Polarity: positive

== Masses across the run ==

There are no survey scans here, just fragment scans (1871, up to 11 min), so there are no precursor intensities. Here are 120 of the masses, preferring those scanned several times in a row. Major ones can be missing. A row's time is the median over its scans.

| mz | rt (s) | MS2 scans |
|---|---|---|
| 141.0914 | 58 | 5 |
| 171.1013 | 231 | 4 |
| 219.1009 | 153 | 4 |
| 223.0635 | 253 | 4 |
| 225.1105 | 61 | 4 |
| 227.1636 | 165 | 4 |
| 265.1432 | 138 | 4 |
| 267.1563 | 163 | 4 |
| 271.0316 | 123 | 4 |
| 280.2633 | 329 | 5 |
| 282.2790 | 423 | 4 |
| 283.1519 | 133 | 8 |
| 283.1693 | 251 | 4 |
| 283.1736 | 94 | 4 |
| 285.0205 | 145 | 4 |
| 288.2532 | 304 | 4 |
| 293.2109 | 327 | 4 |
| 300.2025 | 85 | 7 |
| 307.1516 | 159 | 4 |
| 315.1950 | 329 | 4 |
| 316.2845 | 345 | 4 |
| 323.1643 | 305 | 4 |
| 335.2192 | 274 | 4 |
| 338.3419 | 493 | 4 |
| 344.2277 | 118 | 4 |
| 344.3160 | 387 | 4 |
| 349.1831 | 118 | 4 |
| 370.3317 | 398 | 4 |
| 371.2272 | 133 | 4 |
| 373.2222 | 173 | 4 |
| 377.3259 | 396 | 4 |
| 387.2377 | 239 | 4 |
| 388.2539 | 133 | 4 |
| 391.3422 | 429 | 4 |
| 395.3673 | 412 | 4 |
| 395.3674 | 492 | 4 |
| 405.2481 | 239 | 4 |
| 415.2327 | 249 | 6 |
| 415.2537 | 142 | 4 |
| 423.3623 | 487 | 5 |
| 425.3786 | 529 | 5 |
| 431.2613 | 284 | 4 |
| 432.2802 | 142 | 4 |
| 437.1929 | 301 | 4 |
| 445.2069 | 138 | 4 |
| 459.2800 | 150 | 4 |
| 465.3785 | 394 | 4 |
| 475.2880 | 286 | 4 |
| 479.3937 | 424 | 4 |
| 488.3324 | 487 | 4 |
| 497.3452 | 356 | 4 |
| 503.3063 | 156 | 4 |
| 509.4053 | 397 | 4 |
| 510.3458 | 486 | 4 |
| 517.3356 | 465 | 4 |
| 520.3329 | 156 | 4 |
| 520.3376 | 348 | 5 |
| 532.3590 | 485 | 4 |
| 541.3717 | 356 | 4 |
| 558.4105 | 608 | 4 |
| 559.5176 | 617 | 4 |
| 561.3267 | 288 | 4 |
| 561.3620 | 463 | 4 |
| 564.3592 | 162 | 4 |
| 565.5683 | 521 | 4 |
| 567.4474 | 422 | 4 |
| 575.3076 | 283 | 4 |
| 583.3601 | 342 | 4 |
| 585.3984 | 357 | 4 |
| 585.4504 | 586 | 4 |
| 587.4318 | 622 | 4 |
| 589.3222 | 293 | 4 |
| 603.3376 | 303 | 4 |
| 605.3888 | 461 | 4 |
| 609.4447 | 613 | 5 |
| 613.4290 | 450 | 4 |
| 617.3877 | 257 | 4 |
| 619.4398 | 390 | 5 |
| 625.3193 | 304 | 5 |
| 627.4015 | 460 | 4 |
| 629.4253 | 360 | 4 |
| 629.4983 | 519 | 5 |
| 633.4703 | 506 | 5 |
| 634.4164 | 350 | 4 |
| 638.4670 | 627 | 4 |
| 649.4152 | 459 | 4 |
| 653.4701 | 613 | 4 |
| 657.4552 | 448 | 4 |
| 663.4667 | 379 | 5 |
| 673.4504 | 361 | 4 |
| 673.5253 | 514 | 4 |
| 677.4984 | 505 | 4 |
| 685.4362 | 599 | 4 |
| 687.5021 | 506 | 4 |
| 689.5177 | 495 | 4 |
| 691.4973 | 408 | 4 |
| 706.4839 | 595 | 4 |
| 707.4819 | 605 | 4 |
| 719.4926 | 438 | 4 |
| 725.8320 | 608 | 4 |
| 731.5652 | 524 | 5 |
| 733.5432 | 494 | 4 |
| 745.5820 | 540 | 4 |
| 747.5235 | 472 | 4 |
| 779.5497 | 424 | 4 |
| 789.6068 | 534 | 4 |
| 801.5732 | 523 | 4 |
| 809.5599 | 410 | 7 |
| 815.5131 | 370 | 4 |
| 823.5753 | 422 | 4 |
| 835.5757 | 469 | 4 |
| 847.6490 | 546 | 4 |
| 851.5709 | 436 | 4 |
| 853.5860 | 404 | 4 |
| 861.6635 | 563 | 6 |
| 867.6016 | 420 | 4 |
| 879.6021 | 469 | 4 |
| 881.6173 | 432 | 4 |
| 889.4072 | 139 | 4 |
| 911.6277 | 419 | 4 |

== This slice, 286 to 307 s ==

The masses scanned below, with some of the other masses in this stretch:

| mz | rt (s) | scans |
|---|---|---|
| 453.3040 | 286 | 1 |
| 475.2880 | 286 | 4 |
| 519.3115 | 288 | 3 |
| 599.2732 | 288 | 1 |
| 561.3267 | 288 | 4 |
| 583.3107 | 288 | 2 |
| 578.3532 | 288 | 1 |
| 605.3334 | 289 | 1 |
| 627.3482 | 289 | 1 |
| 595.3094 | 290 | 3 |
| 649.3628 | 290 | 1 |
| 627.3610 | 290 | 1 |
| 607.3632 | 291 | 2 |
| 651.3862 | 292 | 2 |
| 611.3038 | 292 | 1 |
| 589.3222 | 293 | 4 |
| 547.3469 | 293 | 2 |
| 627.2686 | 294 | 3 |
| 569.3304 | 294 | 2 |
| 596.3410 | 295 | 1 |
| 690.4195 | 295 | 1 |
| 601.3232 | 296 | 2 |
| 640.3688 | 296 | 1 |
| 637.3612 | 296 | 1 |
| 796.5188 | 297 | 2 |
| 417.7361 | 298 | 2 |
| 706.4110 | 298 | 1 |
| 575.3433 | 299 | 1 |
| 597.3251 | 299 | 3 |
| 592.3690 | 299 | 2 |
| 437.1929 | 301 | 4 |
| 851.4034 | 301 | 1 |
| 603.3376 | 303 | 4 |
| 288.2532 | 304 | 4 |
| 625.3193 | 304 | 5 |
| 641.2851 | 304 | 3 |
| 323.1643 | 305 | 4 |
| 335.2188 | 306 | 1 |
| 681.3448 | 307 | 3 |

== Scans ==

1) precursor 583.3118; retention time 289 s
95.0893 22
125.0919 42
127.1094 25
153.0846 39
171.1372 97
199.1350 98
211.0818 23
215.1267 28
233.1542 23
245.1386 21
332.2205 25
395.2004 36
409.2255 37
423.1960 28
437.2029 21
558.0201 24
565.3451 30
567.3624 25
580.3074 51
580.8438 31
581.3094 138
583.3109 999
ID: Ion formula probably C28H48NaO11+. This ion alone may not settle the call.

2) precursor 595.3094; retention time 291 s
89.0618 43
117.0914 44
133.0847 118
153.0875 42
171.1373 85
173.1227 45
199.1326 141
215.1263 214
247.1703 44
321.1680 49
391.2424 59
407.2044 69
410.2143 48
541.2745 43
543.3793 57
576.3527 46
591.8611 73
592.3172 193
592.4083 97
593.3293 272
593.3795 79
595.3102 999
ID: Ion formula probably C29H48NaO11+. This ion alone may not settle the call.

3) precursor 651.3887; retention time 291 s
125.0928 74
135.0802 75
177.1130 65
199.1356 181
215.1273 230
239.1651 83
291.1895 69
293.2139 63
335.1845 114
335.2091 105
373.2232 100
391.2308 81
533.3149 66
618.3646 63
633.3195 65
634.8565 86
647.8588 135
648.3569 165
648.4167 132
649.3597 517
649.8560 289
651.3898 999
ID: Ion formula probably C36H59O8S+. This scan alone may not settle the call.

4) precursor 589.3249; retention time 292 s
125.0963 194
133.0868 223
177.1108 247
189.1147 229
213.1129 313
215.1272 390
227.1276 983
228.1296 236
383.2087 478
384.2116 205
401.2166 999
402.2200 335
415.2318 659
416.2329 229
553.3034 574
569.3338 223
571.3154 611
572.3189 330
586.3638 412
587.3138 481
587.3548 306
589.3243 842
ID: Ion formula probably C29H49O12+. This scan alone may not settle the call.

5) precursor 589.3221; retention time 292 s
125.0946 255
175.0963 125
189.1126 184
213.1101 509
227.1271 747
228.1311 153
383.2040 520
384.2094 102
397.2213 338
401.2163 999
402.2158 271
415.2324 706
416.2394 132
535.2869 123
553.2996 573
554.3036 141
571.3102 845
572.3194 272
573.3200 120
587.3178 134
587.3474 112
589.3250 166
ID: Ion formula probably C29H49O12+.
Annotated peaks:
- 589.3250 = C29H49O12+ (precursor)
- 572.3194 = C29H48O11+•
- 571.3102 = C29H47O11+ (H2O lost)
- 553.2996 = C29H45O10+ (2 H2O lost)
- 416.2394 = C21H36O8+•
- 415.2324 = C21H35O8+
- 401.2163 = C20H33O8+
- 397.2213 = C21H33O7+
- 227.1271 = C12H19O4+
- 189.1126 = C9H17O4+
- 175.0963 = C8H15O4+

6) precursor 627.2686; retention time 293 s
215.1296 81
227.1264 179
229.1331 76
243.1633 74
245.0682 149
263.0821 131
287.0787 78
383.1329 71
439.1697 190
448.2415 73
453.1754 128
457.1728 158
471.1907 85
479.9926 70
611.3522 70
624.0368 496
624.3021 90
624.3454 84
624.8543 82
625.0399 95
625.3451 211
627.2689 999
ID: Ion formula probably C36H39N2O8+. This ion alone may not settle the call.

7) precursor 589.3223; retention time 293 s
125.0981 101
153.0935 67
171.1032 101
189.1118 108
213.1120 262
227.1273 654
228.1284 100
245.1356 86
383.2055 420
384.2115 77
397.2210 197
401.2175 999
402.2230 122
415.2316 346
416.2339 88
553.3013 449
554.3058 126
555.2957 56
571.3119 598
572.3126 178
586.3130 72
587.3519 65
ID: Ion formula probably C29H49O12+.
Annotated peaks:
- 571.3119 = C29H47O11+ (H2O lost)
- 553.3013 = C29H45O10+ (2 H2O lost)
- 415.2316 = C21H35O8+
- 401.2175 = C20H33O8+
- 397.2210 = C21H33O7+
- 383.2055 = C20H31O7+
- 227.1273 = C12H19O4+
- 213.1120 = C11H17O4+
- 189.1118 = C9H17O4+

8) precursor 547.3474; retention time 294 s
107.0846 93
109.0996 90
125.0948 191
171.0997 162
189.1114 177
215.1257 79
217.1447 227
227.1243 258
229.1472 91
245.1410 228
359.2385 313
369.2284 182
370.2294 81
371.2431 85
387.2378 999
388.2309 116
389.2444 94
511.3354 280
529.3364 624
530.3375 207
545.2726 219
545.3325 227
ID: Composition C28H51O10+; not identified further. This scan alone may not settle the call.

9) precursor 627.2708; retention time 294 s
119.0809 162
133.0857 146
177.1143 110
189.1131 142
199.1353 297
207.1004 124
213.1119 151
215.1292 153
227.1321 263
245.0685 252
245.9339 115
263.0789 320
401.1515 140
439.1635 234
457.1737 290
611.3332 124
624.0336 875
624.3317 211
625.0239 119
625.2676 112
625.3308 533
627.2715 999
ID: Ion formula probably C36H39N2O8+. This ion alone may not settle the call.

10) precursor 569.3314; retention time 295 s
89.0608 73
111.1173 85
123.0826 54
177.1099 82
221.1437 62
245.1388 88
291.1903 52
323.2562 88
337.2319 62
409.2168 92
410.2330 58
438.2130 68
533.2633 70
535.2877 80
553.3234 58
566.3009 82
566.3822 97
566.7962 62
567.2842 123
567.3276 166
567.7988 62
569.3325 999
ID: Ion formula probably C30H49O10+. This scan alone may not settle the call.

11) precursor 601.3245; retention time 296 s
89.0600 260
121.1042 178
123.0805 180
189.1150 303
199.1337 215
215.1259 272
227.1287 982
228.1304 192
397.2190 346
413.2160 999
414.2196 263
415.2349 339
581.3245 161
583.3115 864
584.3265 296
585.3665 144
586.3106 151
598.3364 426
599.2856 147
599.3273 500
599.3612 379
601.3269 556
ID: Losses from the precursor: H2O to 583.3115. Low-mass fragments fit 123.0805 C8H11O+, 89.0600 C4H9O2+. Possible markers: 89.0600 (polyethylene glycol unit). No confident formula. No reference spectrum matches.

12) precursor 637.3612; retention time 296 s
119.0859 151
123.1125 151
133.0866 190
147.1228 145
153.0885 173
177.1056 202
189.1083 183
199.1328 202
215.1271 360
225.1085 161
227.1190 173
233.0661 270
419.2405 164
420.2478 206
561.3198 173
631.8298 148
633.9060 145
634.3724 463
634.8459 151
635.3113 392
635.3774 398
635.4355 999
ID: Low-mass fragments fit 119.0859 C9H11+. No confident formula. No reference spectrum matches.

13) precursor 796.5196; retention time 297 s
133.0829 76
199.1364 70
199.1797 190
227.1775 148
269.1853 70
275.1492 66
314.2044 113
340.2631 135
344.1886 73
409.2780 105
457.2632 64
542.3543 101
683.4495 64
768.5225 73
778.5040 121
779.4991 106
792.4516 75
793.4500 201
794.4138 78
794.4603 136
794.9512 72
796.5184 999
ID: Losses from the precursor: CO to 768.5225. No confident formula. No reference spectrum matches.

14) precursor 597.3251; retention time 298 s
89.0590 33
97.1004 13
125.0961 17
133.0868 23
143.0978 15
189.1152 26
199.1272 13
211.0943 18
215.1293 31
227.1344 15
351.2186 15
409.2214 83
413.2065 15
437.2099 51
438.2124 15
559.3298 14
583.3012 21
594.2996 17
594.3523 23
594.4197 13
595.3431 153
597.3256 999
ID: Composition C29H50NaO11+; not identified further. This scan alone may not settle the call.

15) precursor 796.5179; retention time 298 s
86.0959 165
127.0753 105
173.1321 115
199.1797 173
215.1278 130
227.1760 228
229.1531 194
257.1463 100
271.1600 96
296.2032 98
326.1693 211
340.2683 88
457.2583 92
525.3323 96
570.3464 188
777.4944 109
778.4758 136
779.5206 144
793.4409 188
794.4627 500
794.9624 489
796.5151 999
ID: Low-mass fragments fit 173.1321 C13H17+, 127.0753 C7H11O2+, 86.0959 C5H12N+. Possible markers: 86.0959 (leucine or isoleucine immonium). No confident formula. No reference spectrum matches.

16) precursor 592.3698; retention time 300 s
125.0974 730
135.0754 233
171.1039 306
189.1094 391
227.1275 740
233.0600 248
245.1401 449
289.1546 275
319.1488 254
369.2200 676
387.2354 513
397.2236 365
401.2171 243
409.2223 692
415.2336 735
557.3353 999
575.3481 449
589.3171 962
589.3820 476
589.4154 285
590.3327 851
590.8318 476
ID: Composition C29H54NO11+; not identified further. This scan alone may not settle the call.

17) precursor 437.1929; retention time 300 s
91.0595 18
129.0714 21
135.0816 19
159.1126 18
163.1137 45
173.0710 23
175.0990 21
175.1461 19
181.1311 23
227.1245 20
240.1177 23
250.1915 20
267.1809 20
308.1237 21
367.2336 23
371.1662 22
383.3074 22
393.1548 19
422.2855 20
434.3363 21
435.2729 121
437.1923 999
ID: Ion formula probably C24H30NaO6+. This scan alone may not settle the call.

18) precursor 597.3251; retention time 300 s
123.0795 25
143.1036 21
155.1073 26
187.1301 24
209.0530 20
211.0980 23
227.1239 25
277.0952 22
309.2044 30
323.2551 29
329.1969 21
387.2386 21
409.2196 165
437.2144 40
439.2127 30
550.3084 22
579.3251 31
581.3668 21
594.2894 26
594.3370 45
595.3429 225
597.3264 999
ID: Composition C29H50NaO11+; not identified further. This scan alone may not settle the call.

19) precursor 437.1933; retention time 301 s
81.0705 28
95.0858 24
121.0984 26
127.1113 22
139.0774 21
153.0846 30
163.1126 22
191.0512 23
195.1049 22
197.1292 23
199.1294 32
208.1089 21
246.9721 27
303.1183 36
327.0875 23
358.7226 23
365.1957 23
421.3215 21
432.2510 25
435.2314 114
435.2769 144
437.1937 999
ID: Ion formula probably C24H30NaO6+.

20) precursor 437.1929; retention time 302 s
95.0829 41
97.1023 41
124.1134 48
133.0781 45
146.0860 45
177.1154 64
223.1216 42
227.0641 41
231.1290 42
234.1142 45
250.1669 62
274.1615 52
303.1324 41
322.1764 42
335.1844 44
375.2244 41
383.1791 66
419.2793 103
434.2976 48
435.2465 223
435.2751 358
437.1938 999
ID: Ion formula probably C24H30NaO6+. This scan alone may not settle the call.

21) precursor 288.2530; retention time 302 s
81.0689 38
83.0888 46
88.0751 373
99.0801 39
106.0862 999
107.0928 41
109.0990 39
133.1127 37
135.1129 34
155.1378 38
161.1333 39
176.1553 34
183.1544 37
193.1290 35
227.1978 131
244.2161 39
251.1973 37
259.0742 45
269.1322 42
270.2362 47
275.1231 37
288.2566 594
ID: Low-mass fragments fit 106.0862 C4H12NO2+, 88.0751 C4H10NO+. Candidate ion formulas, none certain: C16H34NO3+, score 0.31. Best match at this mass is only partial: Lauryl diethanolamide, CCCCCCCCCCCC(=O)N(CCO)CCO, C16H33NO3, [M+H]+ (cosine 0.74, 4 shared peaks).

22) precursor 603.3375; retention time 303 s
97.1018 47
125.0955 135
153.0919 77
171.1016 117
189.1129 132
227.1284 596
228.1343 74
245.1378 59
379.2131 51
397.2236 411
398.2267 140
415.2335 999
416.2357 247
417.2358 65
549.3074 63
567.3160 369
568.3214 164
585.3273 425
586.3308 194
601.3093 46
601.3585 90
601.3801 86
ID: Ion formula probably C30H51O12+.
Annotated peaks:
- 585.3273 = C30H49O11+ (H2O lost)
- 567.3160 = C30H47O10+ (2 H2O lost)
- 549.3074 = C30H45O9+ (3 H2O lost)
- 415.2335 = C21H35O8+
- 245.1378 = C12H21O5+
- 227.1284 = C12H19O4+
- 189.1129 = C9H17O4+
- 171.1016 = C9H15O3+
- 125.0955 = C8H13O+
- 97.1018 = C7H13+

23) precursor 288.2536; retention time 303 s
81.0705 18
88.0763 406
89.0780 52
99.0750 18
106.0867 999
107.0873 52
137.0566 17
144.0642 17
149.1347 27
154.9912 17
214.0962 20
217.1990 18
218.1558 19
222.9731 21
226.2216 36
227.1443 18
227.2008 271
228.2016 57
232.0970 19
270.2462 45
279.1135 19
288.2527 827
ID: Tentatively Lauryl diethanolamide, CCCCCCCCCCCC(=O)N(CCO)CCO or a related isomer (C16H33NO3, [M+H]+). This scan alone may not settle the call.
Annotated peaks:
- 288.2527 = C16H34NO3+ (precursor)
- 227.2008 = C14H27O2+ (C2H7NO lost)
- 106.0867 = C4H12NO2+
- 88.0763 = C4H10NO+

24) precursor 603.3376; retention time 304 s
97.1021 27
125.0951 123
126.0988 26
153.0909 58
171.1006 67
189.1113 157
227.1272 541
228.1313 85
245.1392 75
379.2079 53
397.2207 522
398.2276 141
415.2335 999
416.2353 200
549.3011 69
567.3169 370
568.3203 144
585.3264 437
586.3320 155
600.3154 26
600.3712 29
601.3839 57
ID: Ion formula probably C30H51O12+.
Annotated peaks:
- 585.3264 = C30H49O11+ (H2O lost)
- 567.3169 = C30H47O10+ (2 H2O lost)
- 415.2335 = C21H35O8+
- 398.2276 = C21H34O7+•
- 397.2207 = C21H33O7+
- 245.1392 = C12H21O5+
- 227.1272 = C12H19O4+
- 189.1113 = C9H17O4+
- 171.1006 = C9H15O3+
- 153.0909 = C9H13O2+
- 125.0951 = C8H13O+

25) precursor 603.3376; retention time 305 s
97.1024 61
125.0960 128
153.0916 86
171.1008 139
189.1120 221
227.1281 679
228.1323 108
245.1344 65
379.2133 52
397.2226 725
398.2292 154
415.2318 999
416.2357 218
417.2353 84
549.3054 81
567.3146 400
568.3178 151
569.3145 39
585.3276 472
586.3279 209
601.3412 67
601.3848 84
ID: Ion formula probably C30H51O12+.
Annotated peaks:
- 585.3276 = C30H49O11+ (H2O lost)
- 567.3146 = C30H47O10+ (2 H2O lost)
- 549.3054 = C30H45O9+ (3 H2O lost)
- 415.2318 = C21H35O8+
- 398.2292 = C21H34O7+•
- 397.2226 = C21H33O7+
- 227.1281 = C12H19O4+
- 189.1120 = C9H17O4+
- 171.1008 = C9H15O3+
- 153.0916 = C9H13O2+
- 125.0960 = C8H13O+

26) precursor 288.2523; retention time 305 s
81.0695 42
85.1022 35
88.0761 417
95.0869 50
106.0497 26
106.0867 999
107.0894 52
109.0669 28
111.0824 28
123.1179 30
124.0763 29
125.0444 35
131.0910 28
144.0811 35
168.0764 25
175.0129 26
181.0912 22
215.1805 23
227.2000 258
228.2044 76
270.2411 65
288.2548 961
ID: Candidate ion formulas, none certain: C16H34NO3+, score 0.81. The first would be C16H33NO3 as [M+H]+. Assuming C16H34NO3+: fragment formulas: 227.2000 C14H27O2+, 106.0867 C4H12NO2+, 88.0761 C4H10NO+, 81.0695 C6H9+. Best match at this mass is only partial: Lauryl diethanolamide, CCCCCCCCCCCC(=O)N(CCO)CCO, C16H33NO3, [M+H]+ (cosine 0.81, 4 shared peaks).

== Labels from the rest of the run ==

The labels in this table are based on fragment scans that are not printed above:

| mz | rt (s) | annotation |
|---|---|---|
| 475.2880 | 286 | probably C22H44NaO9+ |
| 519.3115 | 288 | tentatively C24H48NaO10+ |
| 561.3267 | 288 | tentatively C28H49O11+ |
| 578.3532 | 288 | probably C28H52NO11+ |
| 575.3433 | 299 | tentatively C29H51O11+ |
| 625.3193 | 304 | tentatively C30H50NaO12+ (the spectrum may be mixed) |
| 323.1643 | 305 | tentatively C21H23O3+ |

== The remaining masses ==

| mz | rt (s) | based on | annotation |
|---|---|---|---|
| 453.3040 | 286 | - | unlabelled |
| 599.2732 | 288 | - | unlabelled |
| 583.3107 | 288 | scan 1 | tentatively C28H48NaO11+ |
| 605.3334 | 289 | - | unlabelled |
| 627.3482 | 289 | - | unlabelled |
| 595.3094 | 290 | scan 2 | tentatively C29H48NaO11+ |
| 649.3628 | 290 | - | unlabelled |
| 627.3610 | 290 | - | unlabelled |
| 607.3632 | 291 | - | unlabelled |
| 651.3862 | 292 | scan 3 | tentatively C36H59O8S+ |
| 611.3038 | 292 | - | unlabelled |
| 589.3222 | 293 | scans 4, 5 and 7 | tentatively C29H49O12+ |
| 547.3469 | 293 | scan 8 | probably C28H51O10+ |
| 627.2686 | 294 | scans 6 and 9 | tentatively C36H39N2O8+ |
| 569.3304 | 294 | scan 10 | tentatively C30H49O10+ |
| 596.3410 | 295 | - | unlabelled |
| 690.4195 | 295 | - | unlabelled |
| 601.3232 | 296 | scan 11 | unlabelled |
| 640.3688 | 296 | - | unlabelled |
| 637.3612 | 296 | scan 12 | unlabelled |
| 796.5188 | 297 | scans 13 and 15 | unlabelled |
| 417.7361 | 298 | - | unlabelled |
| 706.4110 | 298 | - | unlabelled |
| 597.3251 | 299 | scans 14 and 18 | probably C29H50NaO11+ |
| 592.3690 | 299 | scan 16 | probably C29H54NO11+ |
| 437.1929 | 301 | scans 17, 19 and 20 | tentatively C24H30NaO6+ |
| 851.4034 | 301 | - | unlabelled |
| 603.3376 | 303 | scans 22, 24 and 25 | tentatively C30H51O12+ |
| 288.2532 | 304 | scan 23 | tentatively Lauryl diethanolamide or an isomer, C16H33NO3 [M+H]+, usually a lab contaminant |
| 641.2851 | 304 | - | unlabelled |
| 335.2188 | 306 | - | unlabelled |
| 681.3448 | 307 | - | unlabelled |